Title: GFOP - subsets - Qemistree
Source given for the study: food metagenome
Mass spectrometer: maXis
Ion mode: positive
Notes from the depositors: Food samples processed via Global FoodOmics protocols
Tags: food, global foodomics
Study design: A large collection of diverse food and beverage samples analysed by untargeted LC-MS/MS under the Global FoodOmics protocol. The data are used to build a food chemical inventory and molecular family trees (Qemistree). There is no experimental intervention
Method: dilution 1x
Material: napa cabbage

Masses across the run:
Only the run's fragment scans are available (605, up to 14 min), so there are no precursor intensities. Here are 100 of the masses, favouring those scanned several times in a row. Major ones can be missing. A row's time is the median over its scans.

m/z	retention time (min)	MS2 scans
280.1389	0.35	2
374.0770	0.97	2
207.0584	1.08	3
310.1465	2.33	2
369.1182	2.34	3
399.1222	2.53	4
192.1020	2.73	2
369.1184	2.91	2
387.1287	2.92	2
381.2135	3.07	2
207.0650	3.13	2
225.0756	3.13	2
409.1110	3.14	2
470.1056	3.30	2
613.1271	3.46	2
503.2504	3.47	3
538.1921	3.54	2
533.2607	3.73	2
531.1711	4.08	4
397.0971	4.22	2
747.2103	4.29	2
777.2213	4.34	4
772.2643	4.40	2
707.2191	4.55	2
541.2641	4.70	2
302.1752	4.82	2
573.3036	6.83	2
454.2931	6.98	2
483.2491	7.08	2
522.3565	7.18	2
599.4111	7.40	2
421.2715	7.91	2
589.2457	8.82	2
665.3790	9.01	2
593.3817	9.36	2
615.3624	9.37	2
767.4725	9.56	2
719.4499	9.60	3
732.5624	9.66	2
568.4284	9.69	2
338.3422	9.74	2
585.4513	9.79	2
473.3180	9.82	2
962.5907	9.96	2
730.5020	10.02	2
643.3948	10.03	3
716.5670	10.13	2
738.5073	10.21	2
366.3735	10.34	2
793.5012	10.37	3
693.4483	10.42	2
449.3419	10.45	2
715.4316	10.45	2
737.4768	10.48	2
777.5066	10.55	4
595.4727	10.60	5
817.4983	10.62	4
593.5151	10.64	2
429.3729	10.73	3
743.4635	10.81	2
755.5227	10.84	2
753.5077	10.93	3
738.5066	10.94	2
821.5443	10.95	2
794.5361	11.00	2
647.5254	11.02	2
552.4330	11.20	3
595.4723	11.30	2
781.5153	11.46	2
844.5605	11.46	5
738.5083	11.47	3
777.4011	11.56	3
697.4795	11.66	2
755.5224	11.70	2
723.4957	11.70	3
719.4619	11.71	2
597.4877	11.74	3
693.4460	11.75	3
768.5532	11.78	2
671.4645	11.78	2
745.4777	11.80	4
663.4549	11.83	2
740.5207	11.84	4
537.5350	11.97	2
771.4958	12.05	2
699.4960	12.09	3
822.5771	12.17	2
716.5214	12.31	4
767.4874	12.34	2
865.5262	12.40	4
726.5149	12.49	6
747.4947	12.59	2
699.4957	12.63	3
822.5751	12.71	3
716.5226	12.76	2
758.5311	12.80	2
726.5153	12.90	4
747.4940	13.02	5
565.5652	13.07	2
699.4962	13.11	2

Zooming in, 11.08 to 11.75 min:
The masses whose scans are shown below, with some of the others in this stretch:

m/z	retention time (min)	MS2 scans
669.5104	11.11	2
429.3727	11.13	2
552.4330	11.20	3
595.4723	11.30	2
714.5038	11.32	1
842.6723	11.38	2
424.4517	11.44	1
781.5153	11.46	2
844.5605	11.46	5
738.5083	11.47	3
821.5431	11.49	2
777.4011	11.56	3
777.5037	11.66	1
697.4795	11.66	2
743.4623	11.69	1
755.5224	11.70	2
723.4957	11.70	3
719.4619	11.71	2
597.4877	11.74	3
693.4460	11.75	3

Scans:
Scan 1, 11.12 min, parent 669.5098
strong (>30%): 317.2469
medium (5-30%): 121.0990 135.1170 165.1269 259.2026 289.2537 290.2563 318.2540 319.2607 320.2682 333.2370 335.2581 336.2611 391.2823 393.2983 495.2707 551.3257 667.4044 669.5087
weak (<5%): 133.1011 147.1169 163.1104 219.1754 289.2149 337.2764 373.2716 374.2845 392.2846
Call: Tentative composition C42H69O6+.
Peak assignments: 135.1170 = C10H15+; 147.1169 = C11H15+; 165.1269 = C11H17O+; 317.2469 = C21H33O2+; 318.2540 = C21H34O2+•; 335.2581 = C21H35O3+; 391.2823 = C24H39O4+; 393.2983 = C24H41O4+; 669.5087 = C42H69O6+ precursor

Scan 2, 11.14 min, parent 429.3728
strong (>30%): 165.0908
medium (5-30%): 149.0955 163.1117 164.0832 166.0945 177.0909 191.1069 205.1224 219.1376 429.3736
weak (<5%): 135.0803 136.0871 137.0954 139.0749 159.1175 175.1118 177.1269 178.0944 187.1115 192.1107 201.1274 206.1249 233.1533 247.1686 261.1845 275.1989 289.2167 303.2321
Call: Ion formula C29H49O2+; adduct and structure open. Likely class: Prenol lipids.
Peak assignments: 137.0954 = C9H13O+; 149.0955 = C10H13O+; 163.1117 = C11H15O+; 164.0832 = C10H12O2+•; 165.0908 = C10H13O2+; 177.0909 = C11H13O2+; 191.1069 = C12H15O2+; 205.1224 = C13H17O2+; 219.1376 = C14H19O2+; 429.3736 = C29H49O2+ precursor

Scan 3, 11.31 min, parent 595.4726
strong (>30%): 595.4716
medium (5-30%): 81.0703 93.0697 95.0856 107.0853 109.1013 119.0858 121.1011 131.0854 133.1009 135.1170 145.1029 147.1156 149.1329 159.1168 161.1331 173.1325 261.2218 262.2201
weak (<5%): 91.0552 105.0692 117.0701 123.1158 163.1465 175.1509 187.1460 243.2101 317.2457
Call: Ion formula C39H63O4+; adduct and structure open.
Peak assignments: 81.0703 = C6H9+; 93.0697 = C7H9+; 95.0856 = C7H11+; 105.0692 = C8H9+; 107.0853 = C8H11+; 109.1013 = C8H13+; 117.0701 = C9H9+; 119.0858 = C9H11+; 121.1011 = C9H13+; 123.1158 = C9H15+; 131.0854 = C10H11+; 133.1009 = C10H13+; 135.1170 = C10H15+; 149.1329 = C11H17+; 159.1168 = C12H15+; 161.1331 = C12H17+; 173.1325 = C13H17+; 243.2101 = C18H27+; 261.2218 = C18H29O+; 595.4716 = C39H63O4+ precursor

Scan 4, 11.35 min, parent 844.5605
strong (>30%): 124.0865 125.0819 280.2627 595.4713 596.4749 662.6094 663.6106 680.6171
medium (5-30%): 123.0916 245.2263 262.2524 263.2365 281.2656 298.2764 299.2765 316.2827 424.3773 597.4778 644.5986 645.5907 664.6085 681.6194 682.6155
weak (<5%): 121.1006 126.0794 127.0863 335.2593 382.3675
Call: Small ions: 125.0819 C5H9N4+, 124.0865 C6H10N3+, 123.0916 C7H11N2+. No formula scored well. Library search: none.

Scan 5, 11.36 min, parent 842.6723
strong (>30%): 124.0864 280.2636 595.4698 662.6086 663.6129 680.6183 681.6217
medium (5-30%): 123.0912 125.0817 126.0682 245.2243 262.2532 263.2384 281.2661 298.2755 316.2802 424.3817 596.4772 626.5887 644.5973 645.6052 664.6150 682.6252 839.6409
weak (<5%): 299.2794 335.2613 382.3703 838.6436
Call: Ion C48H92NO10+, likely [M+H]+ of C48H91NO10; structure open. Likely class: Sphingolipids. This scan alone may not settle the call.
Peak assignments: 262.2532 = C18H32N+; 280.2636 = C18H34NO+; 644.5973 = C42H78NO3+; 645.6052 = C42H79NO3+•; 662.6086 = C42H80NO4+; 680.6183 = C42H82NO5+

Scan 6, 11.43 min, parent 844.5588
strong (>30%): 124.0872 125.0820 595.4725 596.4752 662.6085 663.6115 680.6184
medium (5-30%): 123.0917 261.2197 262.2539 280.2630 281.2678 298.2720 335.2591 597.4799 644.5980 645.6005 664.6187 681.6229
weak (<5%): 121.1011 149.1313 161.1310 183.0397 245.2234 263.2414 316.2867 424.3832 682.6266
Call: Small ions: 125.0820 C5H9N4+, 123.0917 C7H11N2+. No formula scored well. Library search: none.

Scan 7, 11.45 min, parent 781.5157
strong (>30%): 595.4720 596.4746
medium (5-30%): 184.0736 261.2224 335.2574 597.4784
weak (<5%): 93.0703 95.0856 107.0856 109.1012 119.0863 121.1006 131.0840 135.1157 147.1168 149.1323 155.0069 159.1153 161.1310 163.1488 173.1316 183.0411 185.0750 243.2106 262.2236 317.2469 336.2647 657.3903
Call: Tentative composition C42H79KO8P+. Another ion of the same compound would help confirm this.
Peak assignments: 121.1006 = C9H13+; 335.2574 = C21H35O3+

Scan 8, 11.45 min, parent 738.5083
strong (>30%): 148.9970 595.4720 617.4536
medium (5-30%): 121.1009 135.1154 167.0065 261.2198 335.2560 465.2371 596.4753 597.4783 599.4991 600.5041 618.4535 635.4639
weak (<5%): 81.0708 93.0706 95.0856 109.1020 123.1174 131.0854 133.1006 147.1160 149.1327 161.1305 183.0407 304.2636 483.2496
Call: Tentative composition C41H73NO8P+.
Peak assignments: 121.1009 = C9H13+; 261.2198 = C18H29O+; 483.2496 = C25H40O7P+; 595.4720 = C39H63O4+; 617.4536 = C34H66O7P+; 618.4535 = C40H60NO4+

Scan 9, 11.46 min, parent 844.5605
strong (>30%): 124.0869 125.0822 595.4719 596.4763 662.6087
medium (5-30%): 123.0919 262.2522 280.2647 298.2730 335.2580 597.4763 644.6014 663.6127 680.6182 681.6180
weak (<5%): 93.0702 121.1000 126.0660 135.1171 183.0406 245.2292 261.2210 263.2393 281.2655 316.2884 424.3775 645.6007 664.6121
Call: Small ions: 125.0822 C5H9N4+, 124.0869 C6H10N3+, 123.0919 C7H11N2+. No formula scored well. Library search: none.

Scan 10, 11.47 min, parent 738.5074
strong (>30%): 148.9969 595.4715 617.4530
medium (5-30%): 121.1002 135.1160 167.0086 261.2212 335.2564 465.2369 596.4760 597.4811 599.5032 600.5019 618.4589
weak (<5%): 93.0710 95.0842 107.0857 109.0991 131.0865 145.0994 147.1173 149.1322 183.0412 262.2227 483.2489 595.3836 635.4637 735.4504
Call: Tentative composition C41H73NO8P+.
Peak assignments: 107.0857 = C8H11+; 121.1002 = C9H13+; 135.1160 = C10H15+; 261.2212 = C18H29O+; 335.2564 = C21H35O3+; 483.2489 = C25H40O7P+; 599.5032 = C39H67O4+; 617.4530 = C34H66O7P+

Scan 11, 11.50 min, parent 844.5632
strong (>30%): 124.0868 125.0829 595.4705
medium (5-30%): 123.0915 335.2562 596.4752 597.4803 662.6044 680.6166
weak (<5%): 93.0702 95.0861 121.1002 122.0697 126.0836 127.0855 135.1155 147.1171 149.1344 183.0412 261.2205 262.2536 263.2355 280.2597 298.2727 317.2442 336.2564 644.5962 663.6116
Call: Small ions: 124.0868 C6H10N3+, 123.0915 C7H11N2+. No formula scored well. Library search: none.

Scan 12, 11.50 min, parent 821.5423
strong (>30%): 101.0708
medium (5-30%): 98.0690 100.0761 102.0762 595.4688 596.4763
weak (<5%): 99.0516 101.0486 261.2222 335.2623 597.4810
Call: Small ions: 101.0708 C4H9N2O+, 100.0761 C5H10NO+. No formula scored well. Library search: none.

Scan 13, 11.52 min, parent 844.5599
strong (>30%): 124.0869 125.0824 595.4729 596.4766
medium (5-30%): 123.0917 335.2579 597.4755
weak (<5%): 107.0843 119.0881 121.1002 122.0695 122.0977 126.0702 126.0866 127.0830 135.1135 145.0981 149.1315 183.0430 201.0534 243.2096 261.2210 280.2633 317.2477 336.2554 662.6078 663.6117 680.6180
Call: Small ions: 124.0869 C6H10N3+, 123.0917 C7H11N2+. No formula scored well. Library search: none.

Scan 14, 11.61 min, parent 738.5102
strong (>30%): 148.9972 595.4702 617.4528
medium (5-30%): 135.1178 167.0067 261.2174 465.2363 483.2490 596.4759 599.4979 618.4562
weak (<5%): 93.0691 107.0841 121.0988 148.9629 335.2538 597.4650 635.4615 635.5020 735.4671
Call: Tentative composition C41H73NO8P+.

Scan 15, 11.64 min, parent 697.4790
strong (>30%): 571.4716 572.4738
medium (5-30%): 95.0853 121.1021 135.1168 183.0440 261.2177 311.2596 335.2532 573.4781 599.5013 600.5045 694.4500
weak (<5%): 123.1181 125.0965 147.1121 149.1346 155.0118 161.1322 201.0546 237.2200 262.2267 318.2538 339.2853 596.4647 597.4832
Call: Tentatively CCC=CCC=CCC=CCCCCCCCC(=O)OC(COC(=O)CCCCCCCC=CCCCCCC)COP(=O)(O)OCC or a related isomer (C39H69O8P, [M+H]+). Likely class: Glycerophospholipids.
Peak assignments: 95.0853 = C7H11+; 135.1168 = C10H15+; 183.0440 = C12H7O2+; 201.0546 = C12H9O3+; 237.2200 = C16H29O+; 571.4716 = C37H63O4+; 599.5013 = C39H67O4+ (H3PO4 lost)
Ranked candidates for C39H69O8P [M+H]+: CCC=CCC=CCC=CCCCCCCCC(=O)OC(COC(=O)CCCCCCCC=CCCCCCC)COP(=O)(O)OCC (0.21); CCC=CCC=CCC=CCCCCCCCC(=O)OCC(COP(=O)(O)OCC)OC(=O)CCCCCCCC=CCCCCCC (in silico) (0.05); not listed (0.74)

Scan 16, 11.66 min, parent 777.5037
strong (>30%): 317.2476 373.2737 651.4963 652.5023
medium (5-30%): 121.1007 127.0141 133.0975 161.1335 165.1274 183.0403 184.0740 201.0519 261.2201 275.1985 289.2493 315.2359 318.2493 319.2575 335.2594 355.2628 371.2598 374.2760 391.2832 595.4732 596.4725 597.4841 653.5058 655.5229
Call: Tentative composition C44H74O9P+.

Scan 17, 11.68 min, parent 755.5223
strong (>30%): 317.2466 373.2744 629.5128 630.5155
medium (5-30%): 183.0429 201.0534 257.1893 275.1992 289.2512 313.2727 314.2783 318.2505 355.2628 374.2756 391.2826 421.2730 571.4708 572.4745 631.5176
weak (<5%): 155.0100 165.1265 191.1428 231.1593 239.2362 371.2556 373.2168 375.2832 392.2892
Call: Tentative composition C42H76O9P+.
Peak assignments: 165.1265 = C11H17O+; 183.0429 = C12H7O2+; 239.2362 = C16H31O+; 257.1893 = C18H25O+; 275.1992 = C18H27O2+; 289.2512 = C20H33O+; 313.2727 = C19H37O3+; 317.2466 = C21H33O2+; 355.2628 = C24H35O2+; 373.2744 = C24H37O3+; 391.2826 = C24H39O4+; 571.4708 = C37H63O4+; 629.5128 = C40H69O5+

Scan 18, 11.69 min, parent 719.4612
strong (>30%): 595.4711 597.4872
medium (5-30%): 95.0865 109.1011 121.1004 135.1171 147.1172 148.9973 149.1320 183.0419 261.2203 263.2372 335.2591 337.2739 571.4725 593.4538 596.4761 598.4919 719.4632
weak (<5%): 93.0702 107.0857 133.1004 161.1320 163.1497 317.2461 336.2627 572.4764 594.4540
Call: Comes out with scan 15, and together they fit one molecule, C39H69O8P, as [M+H]+ there and [M+Na]+ here. That would make the ion C39H69NaO8P+.
Peak assignments: 93.0702 = C7H9+; 109.1011 = C8H13+; 121.1004 = C9H13+; 135.1171 = C10H15+; 147.1172 = C11H15+; 148.9973 = C2H7NaO4P+; 149.1320 = C11H17+; 161.1320 = C12H17+; 261.2203 = C18H29O+; 263.2372 = C18H31O+; 335.2591 = C21H35O3+; 337.2739 = C21H37O3+; 571.4725 = C37H63O4+; 595.4711 = C37H64NaO4+; 597.4872 = C37H66NaO4+; 719.4632 = C39H69NaO8P+ precursor

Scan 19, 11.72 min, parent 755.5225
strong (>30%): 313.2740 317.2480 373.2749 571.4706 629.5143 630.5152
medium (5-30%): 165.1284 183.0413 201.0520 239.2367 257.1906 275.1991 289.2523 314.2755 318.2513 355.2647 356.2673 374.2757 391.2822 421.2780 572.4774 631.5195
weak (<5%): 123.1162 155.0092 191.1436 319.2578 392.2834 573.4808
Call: Tentative composition C42H76O9P+.
Peak assignments: 123.1162 = C9H15+; 183.0413 = C5H12O5P+; 191.1436 = C13H19O+; 201.0520 = C5H14O6P+; 239.2367 = C16H31O+; 257.1906 = C18H25O+; 275.1991 = C18H27O2+; 289.2523 = C20H33O+; 313.2740 = C19H37O3+; 317.2480 = C21H33O2+; 373.2749 = C24H37O3+; 391.2822 = C24H39O4+; 571.4706 = C37H63O4+; 572.4774 = C37H64O4+•; 629.5143 = C40H69O5+

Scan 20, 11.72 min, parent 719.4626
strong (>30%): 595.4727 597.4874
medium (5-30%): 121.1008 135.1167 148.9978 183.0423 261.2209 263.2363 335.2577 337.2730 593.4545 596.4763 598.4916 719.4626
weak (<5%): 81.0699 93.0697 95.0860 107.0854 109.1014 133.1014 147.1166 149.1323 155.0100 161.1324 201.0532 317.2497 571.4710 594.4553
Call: Elutes with scan 15, and together they fit one molecule, C39H69O8P, as [M+H]+ there and [M+Na]+ here. The ion is then C39H69NaO8P+.
Peak assignments: 121.1008 = C9H13+; 135.1167 = C10H15+; 148.9978 = C2H7NaO4P+; 261.2209 = C18H29O+; 263.2363 = C18H31O+; 335.2577 = C21H35O3+; 337.2730 = C21H37O3+; 597.4874 = C37H66NaO4+; 719.4626 = C39H69NaO8P+ precursor

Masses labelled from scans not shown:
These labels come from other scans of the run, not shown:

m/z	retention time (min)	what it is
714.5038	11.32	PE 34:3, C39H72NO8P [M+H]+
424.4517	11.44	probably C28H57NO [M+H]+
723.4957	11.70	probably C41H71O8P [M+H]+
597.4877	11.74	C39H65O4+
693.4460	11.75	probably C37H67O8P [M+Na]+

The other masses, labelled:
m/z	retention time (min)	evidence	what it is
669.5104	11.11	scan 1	tentatively C42H69O6+
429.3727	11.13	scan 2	C29H49O2+
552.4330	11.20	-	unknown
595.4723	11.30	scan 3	C39H63O4+
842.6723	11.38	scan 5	probably C48H91NO10 [M+H]+
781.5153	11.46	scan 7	tentatively C42H79KO8P+
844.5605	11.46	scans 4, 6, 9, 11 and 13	unknown
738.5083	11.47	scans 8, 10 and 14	tentatively C41H73NO8P+
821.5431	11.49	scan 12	unknown
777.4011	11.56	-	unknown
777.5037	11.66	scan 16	tentatively C44H74O9P+
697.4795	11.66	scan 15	tentatively CCC=CCC=CCC=CCCCCCCCC(=O)OC(COC(=O)CCCCCCCC=CCCCCCC)COP(=O)(O)OCC or an isomer, C39H69O8P [M+H]+
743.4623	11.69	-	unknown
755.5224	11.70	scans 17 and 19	tentatively C42H76O9P+
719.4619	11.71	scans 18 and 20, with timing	probably [M+Na]+ of the molecule that gives 697.4795 (C39H69O8P)

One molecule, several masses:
- At 11.66 min, 2 masses probably come from one molecule, tentatively CCC=CCC=CCC=CCCCCCCCC(=O)OC(COC(=O)CCCCCCCC=CCCCCCC)COP(=O)(O)OCC or an isomer (C39H69O8P): 697.4795 [M+H]+ and 719.4619 [M+Na]+.